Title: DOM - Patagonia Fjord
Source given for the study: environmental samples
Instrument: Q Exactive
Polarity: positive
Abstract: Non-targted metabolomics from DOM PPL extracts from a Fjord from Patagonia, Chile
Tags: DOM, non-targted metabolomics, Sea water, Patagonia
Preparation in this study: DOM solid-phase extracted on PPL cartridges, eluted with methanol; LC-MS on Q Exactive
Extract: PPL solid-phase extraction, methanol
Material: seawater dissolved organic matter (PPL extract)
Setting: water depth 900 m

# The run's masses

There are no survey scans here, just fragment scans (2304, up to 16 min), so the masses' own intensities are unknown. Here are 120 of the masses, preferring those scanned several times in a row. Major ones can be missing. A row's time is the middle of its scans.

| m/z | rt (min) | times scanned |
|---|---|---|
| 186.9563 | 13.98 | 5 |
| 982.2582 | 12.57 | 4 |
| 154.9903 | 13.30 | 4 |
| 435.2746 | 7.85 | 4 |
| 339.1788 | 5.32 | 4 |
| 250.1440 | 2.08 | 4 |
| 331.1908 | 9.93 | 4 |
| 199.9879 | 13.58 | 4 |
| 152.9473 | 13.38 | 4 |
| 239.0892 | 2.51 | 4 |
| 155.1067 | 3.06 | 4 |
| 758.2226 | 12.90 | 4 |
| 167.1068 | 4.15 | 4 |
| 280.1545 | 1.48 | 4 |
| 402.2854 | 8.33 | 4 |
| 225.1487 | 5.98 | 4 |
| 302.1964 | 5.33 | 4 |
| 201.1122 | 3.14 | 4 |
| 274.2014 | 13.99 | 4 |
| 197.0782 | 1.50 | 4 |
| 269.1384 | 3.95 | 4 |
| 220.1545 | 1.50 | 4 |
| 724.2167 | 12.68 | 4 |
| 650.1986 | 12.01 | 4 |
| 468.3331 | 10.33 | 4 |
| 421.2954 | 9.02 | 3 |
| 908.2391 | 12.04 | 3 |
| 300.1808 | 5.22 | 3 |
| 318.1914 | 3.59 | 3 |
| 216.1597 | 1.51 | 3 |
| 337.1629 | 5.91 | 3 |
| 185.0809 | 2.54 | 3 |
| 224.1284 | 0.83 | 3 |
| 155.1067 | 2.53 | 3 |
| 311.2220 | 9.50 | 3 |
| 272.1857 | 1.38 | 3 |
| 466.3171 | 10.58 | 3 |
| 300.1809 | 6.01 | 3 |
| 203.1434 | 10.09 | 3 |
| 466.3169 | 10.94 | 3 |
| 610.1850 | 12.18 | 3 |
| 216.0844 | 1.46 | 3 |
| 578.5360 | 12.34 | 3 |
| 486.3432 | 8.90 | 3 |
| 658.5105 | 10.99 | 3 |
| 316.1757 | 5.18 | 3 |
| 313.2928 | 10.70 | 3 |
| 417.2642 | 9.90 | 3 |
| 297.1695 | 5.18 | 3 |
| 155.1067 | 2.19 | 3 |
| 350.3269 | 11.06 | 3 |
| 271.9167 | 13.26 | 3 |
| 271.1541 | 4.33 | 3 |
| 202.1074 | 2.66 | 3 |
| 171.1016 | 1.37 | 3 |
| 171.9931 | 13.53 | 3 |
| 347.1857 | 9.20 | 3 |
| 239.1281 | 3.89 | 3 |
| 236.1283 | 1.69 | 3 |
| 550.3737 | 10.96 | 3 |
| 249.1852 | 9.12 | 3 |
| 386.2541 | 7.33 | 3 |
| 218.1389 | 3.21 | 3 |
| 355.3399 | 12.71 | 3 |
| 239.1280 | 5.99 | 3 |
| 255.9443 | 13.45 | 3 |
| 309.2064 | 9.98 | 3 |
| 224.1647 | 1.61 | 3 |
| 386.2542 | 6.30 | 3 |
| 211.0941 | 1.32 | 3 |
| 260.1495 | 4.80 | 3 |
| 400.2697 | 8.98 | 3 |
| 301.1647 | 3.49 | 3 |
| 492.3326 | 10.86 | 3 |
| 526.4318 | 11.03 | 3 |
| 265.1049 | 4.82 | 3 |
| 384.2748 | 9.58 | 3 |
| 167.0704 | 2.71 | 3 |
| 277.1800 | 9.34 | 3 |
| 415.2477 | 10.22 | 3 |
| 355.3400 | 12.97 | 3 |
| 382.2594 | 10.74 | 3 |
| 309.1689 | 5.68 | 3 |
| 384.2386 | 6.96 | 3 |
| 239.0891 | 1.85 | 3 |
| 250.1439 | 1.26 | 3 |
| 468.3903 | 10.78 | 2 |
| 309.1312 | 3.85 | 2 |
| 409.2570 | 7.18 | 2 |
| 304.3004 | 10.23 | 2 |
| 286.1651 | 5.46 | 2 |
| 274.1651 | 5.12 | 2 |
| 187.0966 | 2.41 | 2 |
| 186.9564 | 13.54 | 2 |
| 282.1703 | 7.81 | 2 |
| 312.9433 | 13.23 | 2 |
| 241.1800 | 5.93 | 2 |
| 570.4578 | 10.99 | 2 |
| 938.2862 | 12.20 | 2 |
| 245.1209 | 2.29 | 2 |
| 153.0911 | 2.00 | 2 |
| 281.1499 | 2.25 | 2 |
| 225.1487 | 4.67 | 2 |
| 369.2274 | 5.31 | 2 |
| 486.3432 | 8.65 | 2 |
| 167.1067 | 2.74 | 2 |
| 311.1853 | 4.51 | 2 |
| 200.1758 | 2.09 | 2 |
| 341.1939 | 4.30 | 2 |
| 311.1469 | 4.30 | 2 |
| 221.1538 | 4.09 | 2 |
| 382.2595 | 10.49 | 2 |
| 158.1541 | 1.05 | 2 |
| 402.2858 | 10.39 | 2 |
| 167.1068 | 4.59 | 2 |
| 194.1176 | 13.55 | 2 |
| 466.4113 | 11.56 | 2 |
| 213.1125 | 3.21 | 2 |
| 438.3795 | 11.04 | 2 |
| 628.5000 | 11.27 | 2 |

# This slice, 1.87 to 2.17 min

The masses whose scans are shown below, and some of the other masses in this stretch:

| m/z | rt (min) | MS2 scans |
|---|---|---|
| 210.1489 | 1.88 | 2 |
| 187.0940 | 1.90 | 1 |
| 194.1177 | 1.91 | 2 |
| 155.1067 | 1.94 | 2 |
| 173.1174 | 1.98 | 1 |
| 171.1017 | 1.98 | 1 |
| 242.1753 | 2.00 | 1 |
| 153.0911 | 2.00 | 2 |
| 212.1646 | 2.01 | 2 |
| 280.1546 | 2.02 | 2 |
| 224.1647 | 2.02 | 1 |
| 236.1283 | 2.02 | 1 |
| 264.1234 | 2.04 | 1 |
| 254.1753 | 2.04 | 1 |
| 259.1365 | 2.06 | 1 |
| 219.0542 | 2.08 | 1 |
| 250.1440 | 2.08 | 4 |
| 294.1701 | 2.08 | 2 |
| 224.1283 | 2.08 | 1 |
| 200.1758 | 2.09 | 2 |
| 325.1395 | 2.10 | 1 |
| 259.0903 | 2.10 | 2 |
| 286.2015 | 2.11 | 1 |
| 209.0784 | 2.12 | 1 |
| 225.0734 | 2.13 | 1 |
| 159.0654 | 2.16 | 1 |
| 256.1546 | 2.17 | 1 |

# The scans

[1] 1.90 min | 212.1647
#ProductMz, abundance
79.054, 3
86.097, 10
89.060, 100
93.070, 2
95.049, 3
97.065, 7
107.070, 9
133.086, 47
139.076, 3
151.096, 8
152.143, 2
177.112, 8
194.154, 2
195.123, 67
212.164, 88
Best ion formula, uncertain: C12H22NO2+.

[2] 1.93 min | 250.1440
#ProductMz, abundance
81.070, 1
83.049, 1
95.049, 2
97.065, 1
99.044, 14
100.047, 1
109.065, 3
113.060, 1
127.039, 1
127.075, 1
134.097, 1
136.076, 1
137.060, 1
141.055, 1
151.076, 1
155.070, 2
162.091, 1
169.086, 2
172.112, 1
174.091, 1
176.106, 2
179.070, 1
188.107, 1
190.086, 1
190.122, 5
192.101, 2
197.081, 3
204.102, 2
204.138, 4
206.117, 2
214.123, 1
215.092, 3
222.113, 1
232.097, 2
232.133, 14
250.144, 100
The ion is C14H20NO3+. Estimated probability 0.99.
Peak formulas, by exact mass: 250.144 = precursor | 232.133 = C14H18NO2+ (loss of H2O) | 222.113 = C12H16NO3+ (loss of C2H4) | 214.123 = C14H16NO+ (loss of 2 H2O) | 206.117 = C12H16NO2+ (loss of C2H4O) | 204.138 = C13H18NO+ (loss of CH2O2) | 204.102 = C12H14NO2+ (loss of C2H6O) | 192.101 = C11H14NO2+ (loss of C3H6O) | 190.122 = C12H16NO+ (loss of C2H4O2) | 190.086 = C11H12NO2+ (loss of C3H8O) | 188.107 = C12H14NO+ (loss of C2H6O2) | 179.070 = C10H11O3+ (loss of C4H9N) | 176.106 = C11H14NO+ (loss of C3H6O2) | 174.091 = C11H12NO+ (loss of C3H8O2) | 172.112 = C12H14N+ (loss of C2H6O3) | 169.086 = C9H13O3+ (loss of C5H7N) | 162.091 = C10H12NO+ (loss of C4H8O2) | 155.070 = C8H11O3+ (loss of C6H9N) | 151.076 = C9H11O2+ (loss of C5H9NO) | 141.055 = C7H9O3+ | 137.060 = C8H9O2+ | 136.076 = C8H10NO+ | 134.097 = C9H12N+ | 127.075 = C7H11O2+ | 127.039 = C6H7O3+ | 113.060 = C6H9O2+ | 109.065 = C7H9O+ | 99.044 = C5H7O2+ | 97.065 = C6H9O+ | 95.049 = C6H7O+ | 83.049 = C5H7O+ | 81.070 = C6H9+

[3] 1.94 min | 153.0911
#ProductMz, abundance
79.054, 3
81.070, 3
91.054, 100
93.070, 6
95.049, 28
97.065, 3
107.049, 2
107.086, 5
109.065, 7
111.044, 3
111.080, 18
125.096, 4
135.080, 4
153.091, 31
The ion is C9H13O2+. Estimated probability 1.00.
Peak formulas, by exact mass: 153.091 = precursor | 111.080 = C7H11O+ (loss of C2H2O) | 109.065 = C7H9O+ (loss of C2H4O) | 107.086 = C8H11+ (loss of CH2O2) | 95.049 = C6H7O+ (loss of C3H6O) | 93.070 = C7H9+ (loss of C2H4O2) | 91.054 = C7H7+ (loss of C2H6O2)

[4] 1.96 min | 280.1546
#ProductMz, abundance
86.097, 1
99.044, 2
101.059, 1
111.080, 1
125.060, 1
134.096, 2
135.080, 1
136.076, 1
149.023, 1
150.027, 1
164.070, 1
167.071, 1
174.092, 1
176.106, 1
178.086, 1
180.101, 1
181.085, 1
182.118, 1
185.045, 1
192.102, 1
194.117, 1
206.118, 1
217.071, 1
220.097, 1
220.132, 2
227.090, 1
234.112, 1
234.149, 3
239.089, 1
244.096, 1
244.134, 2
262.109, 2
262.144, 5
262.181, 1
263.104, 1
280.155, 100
The ion is C15H22NO4+. Estimated probability 0.99.
Peak formulas, by exact mass: 280.155 = precursor | 262.144 = C15H20NO3+ (loss of H2O) | 244.134 = C15H18NO2+ (loss of 2 H2O) | 234.149 = C14H20NO2+ (loss of CH2O2) | 234.112 = C13H16NO3+ (loss of C2H6O) | 220.132 = C13H18NO2+ (loss of C2H4O2) | 220.097 = C12H14NO3+ (loss of C3H8O) | 206.118 = C12H16NO2+ (loss of C3H6O2) | 194.117 = C11H16NO2+ (loss of C4H6O2) | 192.102 = C11H14NO2+ (loss of C4H8O2) | 182.118 = C10H16NO2+ (loss of C5H6O2) | 181.085 = C10H13O3+ (loss of C5H9NO) | 180.101 = C10H14NO2+ | 178.086 = C10H12NO2+ | 176.106 = C11H14NO+ | 174.092 = C11H12NO+ | 167.071 = C9H11O3+ | 164.070 = C9H10NO2+ | 149.023 = C8H5O3+ | 136.076 = C8H10NO+ | 134.096 = C9H12N+ | 125.060 = C7H9O2+ | 111.080 = C7H11O+ | 101.059 = C5H9O2+ | 99.044 = C5H7O2+ | 86.097 = C5H12N+

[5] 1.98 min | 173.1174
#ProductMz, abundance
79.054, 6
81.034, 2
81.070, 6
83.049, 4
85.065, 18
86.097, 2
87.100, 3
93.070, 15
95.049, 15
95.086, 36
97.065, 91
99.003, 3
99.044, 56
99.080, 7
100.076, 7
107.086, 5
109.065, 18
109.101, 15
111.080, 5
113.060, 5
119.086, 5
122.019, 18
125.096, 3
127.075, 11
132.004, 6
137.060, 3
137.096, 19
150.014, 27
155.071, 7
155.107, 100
The ion is C9H17O3+. Estimated probability 1.00.
Peak formulas, by exact mass: 155.107 = C9H15O2+ (loss of H2O) | 137.096 = C9H13O+ (loss of 2 H2O) | 127.075 = C7H11O2+ (loss of C2H6O) | 119.086 = C9H11+ (loss of 3 H2O) | 113.060 = C6H9O2+ (loss of C3H8O) | 111.080 = C7H11O+ (loss of C2H6O2) | 109.101 = C8H13+ (loss of CH2O2 + H2O) | 109.065 = C7H9O+ | 107.086 = C8H11+ | 99.080 = C6H11O+ (loss of C3H6O2) | 99.044 = C5H7O2+ (loss of C4H10O) | 97.065 = C6H9O+ (loss of C3H8O2) | 95.086 = C7H11+ (loss of C2H6O3) | 95.049 = C6H7O+ | 93.070 = C7H9+ | 85.065 = C5H9O+ (loss of C4H8O2) | 81.070 = C6H9+ (loss of C3H8O3) | 79.054 = C6H7+

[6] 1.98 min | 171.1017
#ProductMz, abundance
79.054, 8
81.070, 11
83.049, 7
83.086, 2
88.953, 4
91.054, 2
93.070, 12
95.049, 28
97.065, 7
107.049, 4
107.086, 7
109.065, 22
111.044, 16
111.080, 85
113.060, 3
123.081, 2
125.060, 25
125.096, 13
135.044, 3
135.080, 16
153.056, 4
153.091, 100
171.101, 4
Ion C9H15O3+, likely [M+H]+ of C9H14O3; structure open. Estimated probability 0.84.
Peak formulas, by exact mass: 171.101 = precursor | 153.091 = C9H13O2+ (loss of H2O) | 125.060 = C7H9O2+ (loss of C2H6O) | 111.080 = C7H11O+ (loss of C2H4O2) | 111.044 = C6H7O2+ (loss of C3H8O) | 109.065 = C7H9O+ (loss of C2H6O2) | 107.086 = C8H11+ (loss of CH2O2 + H2O) | 107.049 = C7H7O+ | 97.065 = C6H9O+ (loss of C3H6O2) | 95.049 = C6H7O+ (loss of C3H8O2) | 93.070 = C7H9+ (loss of C2H6O3) | 83.049 = C5H7O+ (loss of C4H8O2) | 81.070 = C6H9+ (loss of C3H6O3) | 79.054 = C6H7+ (loss of C3H8O3)

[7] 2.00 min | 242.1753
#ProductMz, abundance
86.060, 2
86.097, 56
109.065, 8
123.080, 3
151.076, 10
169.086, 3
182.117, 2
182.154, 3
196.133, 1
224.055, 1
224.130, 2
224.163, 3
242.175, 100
Ion C13H24NO3+, likely [M+H]+ of C13H23NO3; structure open. Estimated probability 0.72.
Peak formulas, by exact mass: 242.175 = precursor | 182.154 = C11H20NO+ (loss of C2H4O2) | 182.117 = C10H16NO2+ (loss of C3H8O) | 169.086 = C9H13O3+ (loss of C4H11N) | 109.065 = C7H9O+ | 86.097 = C5H12N+

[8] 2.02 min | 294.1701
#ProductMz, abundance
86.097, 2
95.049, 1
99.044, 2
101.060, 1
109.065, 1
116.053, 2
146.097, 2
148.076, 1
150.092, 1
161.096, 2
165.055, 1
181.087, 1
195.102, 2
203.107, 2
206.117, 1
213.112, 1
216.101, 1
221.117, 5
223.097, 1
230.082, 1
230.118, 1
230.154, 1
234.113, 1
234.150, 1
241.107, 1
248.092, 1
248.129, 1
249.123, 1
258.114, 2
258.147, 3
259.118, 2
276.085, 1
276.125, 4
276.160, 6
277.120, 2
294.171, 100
Best ion formula, uncertain: C16H24NO4+. Estimated probability 0.89.
Peak formulas, by exact mass: 294.171 = precursor | 276.160 = C16H22NO3+ (loss of H2O) | 234.113 = C13H16NO3+ (loss of C3H8O) | 230.154 = C15H20NO+ (loss of CH2O2 + H2O) | 230.118 = C14H16NO2+ | 223.097 = C12H15O4+ (loss of C4H9N) | 221.117 = C13H17O3+ (loss of C3H7NO) | 216.101 = C13H14NO2+ | 213.112 = C11H17O4+ (loss of C5H7N) | 206.117 = C12H16NO2+ (loss of C4H8O2) | 203.107 = C13H15O2+ (loss of C3H9NO2) | 195.102 = C11H15O3+ (loss of C5H9NO) | 181.087 = C10H13O3+ | 165.055 = C9H9O3+ | 161.096 = C11H13O+ | 150.092 = C9H12NO+ | 148.076 = C9H10NO+ | 146.097 = C10H12N+ | 109.065 = C7H9O+ | 101.060 = C5H9O2+ | 99.044 = C5H7O2+ | 95.049 = C6H7O+ | 86.097 = C5H12N+

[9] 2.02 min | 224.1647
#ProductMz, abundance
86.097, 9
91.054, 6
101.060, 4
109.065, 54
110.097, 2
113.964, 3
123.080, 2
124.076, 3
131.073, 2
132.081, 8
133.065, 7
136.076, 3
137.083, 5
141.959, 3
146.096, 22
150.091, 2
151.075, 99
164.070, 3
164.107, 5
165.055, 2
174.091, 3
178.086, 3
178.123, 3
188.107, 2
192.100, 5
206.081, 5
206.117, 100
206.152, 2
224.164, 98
Appears at about the same time as scan 7, and together they fit one molecule, C13H23NO3, as [M+H]+ there and [M+H-H2O]+ here. The ion is then C13H22NO2+.
Chance of each structure for C13H21NO2 [M+H]+: 0.14 CCCCNCCc1ccc(O)c(OC)c1 | 0.86 none of these
Peak formulas, by exact mass: 224.164 = precursor | 164.107 = C10H14NO+ (loss of C3H8O) | 151.075 = C9H11O2+ (loss of C4H11N) | 146.096 = C10H12N+ | 109.065 = C7H9O+ | 91.054 = C7H7+ | 86.097 = C5H12N+

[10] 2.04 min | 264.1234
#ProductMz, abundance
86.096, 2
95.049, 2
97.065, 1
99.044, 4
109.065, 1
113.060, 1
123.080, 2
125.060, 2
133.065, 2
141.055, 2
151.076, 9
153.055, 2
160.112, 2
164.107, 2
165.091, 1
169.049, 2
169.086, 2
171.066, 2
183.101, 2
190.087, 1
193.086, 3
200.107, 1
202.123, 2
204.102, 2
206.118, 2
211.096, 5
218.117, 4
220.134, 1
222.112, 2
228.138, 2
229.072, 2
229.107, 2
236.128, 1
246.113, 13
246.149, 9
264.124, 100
The ion is C14H18NO4+. Estimated probability 0.99.
Peak formulas, by exact mass: 264.124 = precursor | 246.113 = C14H16NO3+ (loss of H2O) | 236.128 = C13H18NO3+ (loss of CO) | 222.112 = C12H16NO3+ (loss of C2H2O) | 220.134 = C13H18NO2+ (loss of CO2) | 218.117 = C13H16NO2+ (loss of CH2O2) | 211.096 = C11H15O4+ (loss of C3H3N) | 206.118 = C12H16NO2+ (loss of C2H2O2) | 204.102 = C12H14NO2+ (loss of C2H4O2) | 202.123 = C13H16NO+ (loss of CH2O3) | 200.107 = C13H14NO+ (loss of CH2O2 + H2O) | 193.086 = C11H13O3+ (loss of C3H5NO) | 190.087 = C11H12NO2+ (loss of C3H6O2) | 183.101 = C10H15O3+ (loss of C4H3NO) | 171.066 = C8H11O4+ (loss of C6H7N) | 169.086 = C9H13O3+ (loss of C5H5NO) | 169.049 = C8H9O4+ (loss of C6H9N) | 165.091 = C10H13O2+ (loss of C4H5NO2) | 164.107 = C10H14NO+ | 160.112 = C11H14N+ | 153.055 = C8H9O3+ | 151.076 = C9H11O2+ | 141.055 = C7H9O3+ | 133.065 = C9H9O+ | 125.060 = C7H9O2+ | 113.060 = C6H9O2+ | 109.065 = C7H9O+ | 99.044 = C5H7O2+ | 97.065 = C6H9O+ | 95.049 = C6H7O+ | 86.096 = C5H12N+

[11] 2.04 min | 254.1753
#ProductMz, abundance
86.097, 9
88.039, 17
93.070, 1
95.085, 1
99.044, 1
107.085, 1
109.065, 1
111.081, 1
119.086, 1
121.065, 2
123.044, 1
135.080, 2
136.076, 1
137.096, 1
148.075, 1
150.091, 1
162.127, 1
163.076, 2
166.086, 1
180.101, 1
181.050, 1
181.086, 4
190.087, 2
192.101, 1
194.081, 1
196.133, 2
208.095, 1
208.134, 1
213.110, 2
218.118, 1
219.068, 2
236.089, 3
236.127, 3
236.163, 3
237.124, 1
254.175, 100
Ion C14H24NO3+, likely [M+H]+ of C14H23NO3; structure open. Estimated probability 0.74.
Peak formulas, by exact mass: 254.175 = precursor | 208.134 = C12H18NO2+ (loss of C2H6O) | 196.133 = C11H18NO2+ (loss of C3H6O) | 181.086 = C10H13O3+ (loss of C4H11N) | 180.101 = C10H14NO2+ (loss of C4H10O) | 166.086 = C9H12NO2+ (loss of C5H12O) | 162.127 = C11H16N+ (loss of C3H8O3) | 150.091 = C9H12NO+ | 137.096 = C9H13O+ | 136.076 = C8H10NO+ | 123.044 = C7H7O2+ | 119.086 = C9H11+ | 111.081 = C7H11O+ | 109.065 = C7H9O+ | 107.085 = C8H11+ | 99.044 = C5H7O2+ | 95.085 = C7H11+ | 93.070 = C7H9+ | 88.039 = C3H6NO2+ | 86.097 = C5H12N+

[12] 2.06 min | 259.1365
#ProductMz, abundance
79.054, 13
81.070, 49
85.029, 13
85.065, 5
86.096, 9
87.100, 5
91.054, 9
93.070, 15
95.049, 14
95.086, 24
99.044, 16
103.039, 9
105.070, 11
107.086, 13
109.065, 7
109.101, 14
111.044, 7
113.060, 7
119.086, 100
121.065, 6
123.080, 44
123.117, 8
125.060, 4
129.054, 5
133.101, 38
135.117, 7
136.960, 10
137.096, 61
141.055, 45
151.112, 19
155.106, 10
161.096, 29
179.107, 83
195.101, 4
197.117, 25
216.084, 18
Best ion formula, uncertain: C13H23O3S+. Estimated probability 0.53.
Peak formulas, by exact mass: 197.117 = C11H17O3+ (loss of C2H6S) | 179.107 = C11H15O2+ | 161.096 = C11H13O+ | 155.106 = C9H15O2+ | 151.112 = C10H15O+ | 141.055 = C7H9O3+ | 137.096 = C9H13O+ | 135.117 = C10H15+ | 129.054 = C6H9O3+ | 123.117 = C9H15+ | 119.086 = C9H11+ | 113.060 = C6H9O2+ | 111.044 = C6H7O2+ | 109.101 = C8H13+ | 109.065 = C7H9O+ | 107.086 = C8H11+ | 105.070 = C8H9+ | 103.039 = C4H7O3+ | 99.044 = C5H7O2+ | 95.086 = C7H11+ | 95.049 = C6H7O+ | 93.070 = C7H9+ | 91.054 = C7H7+ | 85.065 = C5H9O+ | 85.029 = C4H5O2+ | 81.070 = C6H9+ | 79.054 = C6H7+

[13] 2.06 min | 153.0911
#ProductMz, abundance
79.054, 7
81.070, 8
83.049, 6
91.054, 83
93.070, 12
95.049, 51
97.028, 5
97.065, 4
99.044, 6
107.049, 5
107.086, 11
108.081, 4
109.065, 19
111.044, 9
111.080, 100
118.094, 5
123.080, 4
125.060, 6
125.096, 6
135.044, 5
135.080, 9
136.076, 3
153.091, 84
Appears at about the same time as scan 6, and the two masses fit one molecule, C9H14O3, as [M+H]+ there and [M+H-H2O]+ here. The ion is then C9H13O2+.
Peak formulas, by exact mass: 153.091 = precursor | 125.060 = C7H9O2+ (loss of C2H4) | 111.080 = C7H11O+ (loss of C2H2O) | 111.044 = C6H7O2+ (loss of C3H6) | 109.065 = C7H9O+ (loss of C2H4O) | 107.086 = C8H11+ (loss of CH2O2) | 107.049 = C7H7O+ (loss of C2H6O) | 99.044 = C5H7O2+ (loss of C4H6) | 97.028 = C5H5O2+ (loss of C4H8) | 95.049 = C6H7O+ (loss of C3H6O) | 93.070 = C7H9+ (loss of C2H4O2) | 91.054 = C7H7+ (loss of C2H6O2) | 83.049 = C5H7O+ (loss of C4H6O) | 81.070 = C6H9+ (loss of C3H4O2) | 79.054 = C6H7+ (loss of C3H6O2)

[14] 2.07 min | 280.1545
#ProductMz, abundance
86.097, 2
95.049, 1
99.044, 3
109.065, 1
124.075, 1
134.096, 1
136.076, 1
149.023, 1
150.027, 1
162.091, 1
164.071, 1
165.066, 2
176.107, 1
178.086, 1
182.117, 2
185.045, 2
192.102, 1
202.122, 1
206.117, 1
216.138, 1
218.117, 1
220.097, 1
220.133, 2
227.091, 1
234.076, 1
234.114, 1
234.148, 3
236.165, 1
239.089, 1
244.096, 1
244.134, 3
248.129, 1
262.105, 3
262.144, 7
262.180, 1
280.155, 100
The ion is C15H22NO4+. Estimated probability 0.99.
Peak formulas, by exact mass: 280.155 = precursor | 262.144 = C15H20NO3+ (loss of H2O) | 244.134 = C15H18NO2+ (loss of 2 H2O) | 236.165 = C14H22NO2+ (loss of CO2) | 234.148 = C14H20NO2+ (loss of CH2O2) | 220.133 = C13H18NO2+ (loss of C2H4O2) | 220.097 = C12H14NO3+ (loss of C3H8O) | 218.117 = C13H16NO2+ (loss of C2H6O2) | 216.138 = C14H18NO+ (loss of CH2O2 + H2O) | 206.117 = C12H16NO2+ (loss of C3H6O2) | 202.122 = C13H16NO+ (loss of C2H6O3) | 192.102 = C11H14NO2+ (loss of C4H8O2) | 182.117 = C10H16NO2+ (loss of C5H6O2) | 178.086 = C10H12NO2+ | 176.107 = C11H14NO+ | 164.071 = C9H10NO2+ | 162.091 = C10H12NO+ | 149.023 = C8H5O3+ | 136.076 = C8H10NO+ | 134.096 = C9H12N+ | 124.075 = C7H10NO+ | 109.065 = C7H9O+ | 99.044 = C5H7O2+ | 95.049 = C6H7O+ | 86.097 = C5H12N+

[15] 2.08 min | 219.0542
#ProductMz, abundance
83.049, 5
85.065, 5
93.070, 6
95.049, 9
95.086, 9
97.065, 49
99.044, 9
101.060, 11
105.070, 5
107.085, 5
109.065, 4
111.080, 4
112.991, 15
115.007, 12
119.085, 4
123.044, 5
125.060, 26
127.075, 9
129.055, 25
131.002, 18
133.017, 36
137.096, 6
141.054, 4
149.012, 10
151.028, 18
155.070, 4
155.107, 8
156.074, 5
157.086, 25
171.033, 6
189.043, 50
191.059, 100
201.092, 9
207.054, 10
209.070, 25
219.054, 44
Losses from the precursor: CO to 191.059, CH2O to 189.043. Fragments with one fitting formula: 157.086 C8H13O3+, 129.055 C6H9O3+, 127.075 C7H11O2+, 125.060 C7H9O2+, 101.060 C5H9O2+, 99.044 C5H7O2+, 97.065 C6H9O+, 95.049 C6H7O+. No confident formula. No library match.

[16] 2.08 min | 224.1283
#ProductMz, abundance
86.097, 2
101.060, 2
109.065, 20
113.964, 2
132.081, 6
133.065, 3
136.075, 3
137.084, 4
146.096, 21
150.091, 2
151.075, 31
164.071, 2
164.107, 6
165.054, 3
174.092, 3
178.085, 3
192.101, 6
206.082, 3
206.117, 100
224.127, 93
The ion is C12H18NO3+. Estimated probability 1.00.
Peak formulas, by exact mass: 224.127 = precursor | 206.117 = C12H16NO2+ (loss of H2O) | 192.101 = C11H14NO2+ (loss of CH4O) | 164.107 = C10H14NO+ (loss of C2H4O2) | 151.075 = C9H11O2+ (loss of C3H7NO) | 146.096 = C10H12N+ (loss of C2H6O3) | 132.081 = C9H10N+ (loss of C3H8O3) | 109.065 = C7H9O+

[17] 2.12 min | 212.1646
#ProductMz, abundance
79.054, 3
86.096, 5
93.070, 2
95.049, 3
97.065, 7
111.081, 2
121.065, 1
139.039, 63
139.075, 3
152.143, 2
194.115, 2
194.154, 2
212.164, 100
Best ion formula, uncertain: C12H22NO2+. This ion alone may not settle the call.

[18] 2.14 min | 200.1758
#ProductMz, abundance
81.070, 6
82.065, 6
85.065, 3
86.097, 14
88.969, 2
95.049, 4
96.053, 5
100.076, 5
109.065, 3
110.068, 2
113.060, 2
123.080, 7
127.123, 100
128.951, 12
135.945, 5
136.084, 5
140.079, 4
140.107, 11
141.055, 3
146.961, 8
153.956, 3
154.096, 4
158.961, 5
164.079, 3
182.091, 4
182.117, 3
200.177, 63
The ion is C10H22N3O+. Estimated probability 0.90.
Peak formulas, by exact mass: 200.177 = precursor | 140.107 = C8H14NO+ (loss of C2H8N2) | 127.123 = C7H15N2+ (loss of C3H7NO) | 100.076 = C5H10NO+ | 86.097 = C5H12N+ | 82.065 = C5H8N+ | 81.070 = C6H9+

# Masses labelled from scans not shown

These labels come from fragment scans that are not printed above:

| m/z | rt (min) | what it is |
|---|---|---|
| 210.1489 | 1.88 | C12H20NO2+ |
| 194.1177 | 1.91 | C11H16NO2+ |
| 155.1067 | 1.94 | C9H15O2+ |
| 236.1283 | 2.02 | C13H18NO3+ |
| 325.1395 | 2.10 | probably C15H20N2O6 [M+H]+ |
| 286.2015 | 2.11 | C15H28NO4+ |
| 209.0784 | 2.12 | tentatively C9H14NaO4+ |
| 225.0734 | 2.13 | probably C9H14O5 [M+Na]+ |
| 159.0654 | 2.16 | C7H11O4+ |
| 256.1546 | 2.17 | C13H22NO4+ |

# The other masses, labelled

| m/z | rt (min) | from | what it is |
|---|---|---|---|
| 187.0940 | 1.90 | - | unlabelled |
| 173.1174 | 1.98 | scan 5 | C9H17O3+ |
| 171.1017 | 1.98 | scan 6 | probably C9H14O3 [M+H]+ |
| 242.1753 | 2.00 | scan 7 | probably C13H23NO3 [M+H]+ |
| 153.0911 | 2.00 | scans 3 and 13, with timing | probably [M+H-H2O]+ of the molecule that gives 171.1017 (C9H14O3) |
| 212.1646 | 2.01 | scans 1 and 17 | tentatively C12H22NO2+ |
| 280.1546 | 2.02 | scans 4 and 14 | C15H22NO4+ |
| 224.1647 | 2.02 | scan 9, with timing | probably [M+H-H2O]+ of the molecule that gives 242.1753 (C13H23NO3) |
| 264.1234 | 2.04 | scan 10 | C14H18NO4+ |
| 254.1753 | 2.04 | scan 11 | probably C14H23NO3 [M+H]+ |
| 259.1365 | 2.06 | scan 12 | tentatively C13H23O3S+ |
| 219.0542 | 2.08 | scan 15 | unlabelled |
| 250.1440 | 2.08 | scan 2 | C14H20NO3+ |
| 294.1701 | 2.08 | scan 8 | tentatively C16H24NO4+ |
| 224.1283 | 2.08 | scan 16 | C12H18NO3+ |
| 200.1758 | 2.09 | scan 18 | C10H22N3O+ |
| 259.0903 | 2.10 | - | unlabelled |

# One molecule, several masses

- At 1.98 min, 2 masses probably come from one molecule, C9H14O3: 171.1017 [M+H]+ and 153.0911 [M+H-H2O]+.
- At 2.00 min, 2 masses probably come from one molecule, C13H23NO3: 242.1753 [M+H]+ and 224.1647 [M+H-H2O]+.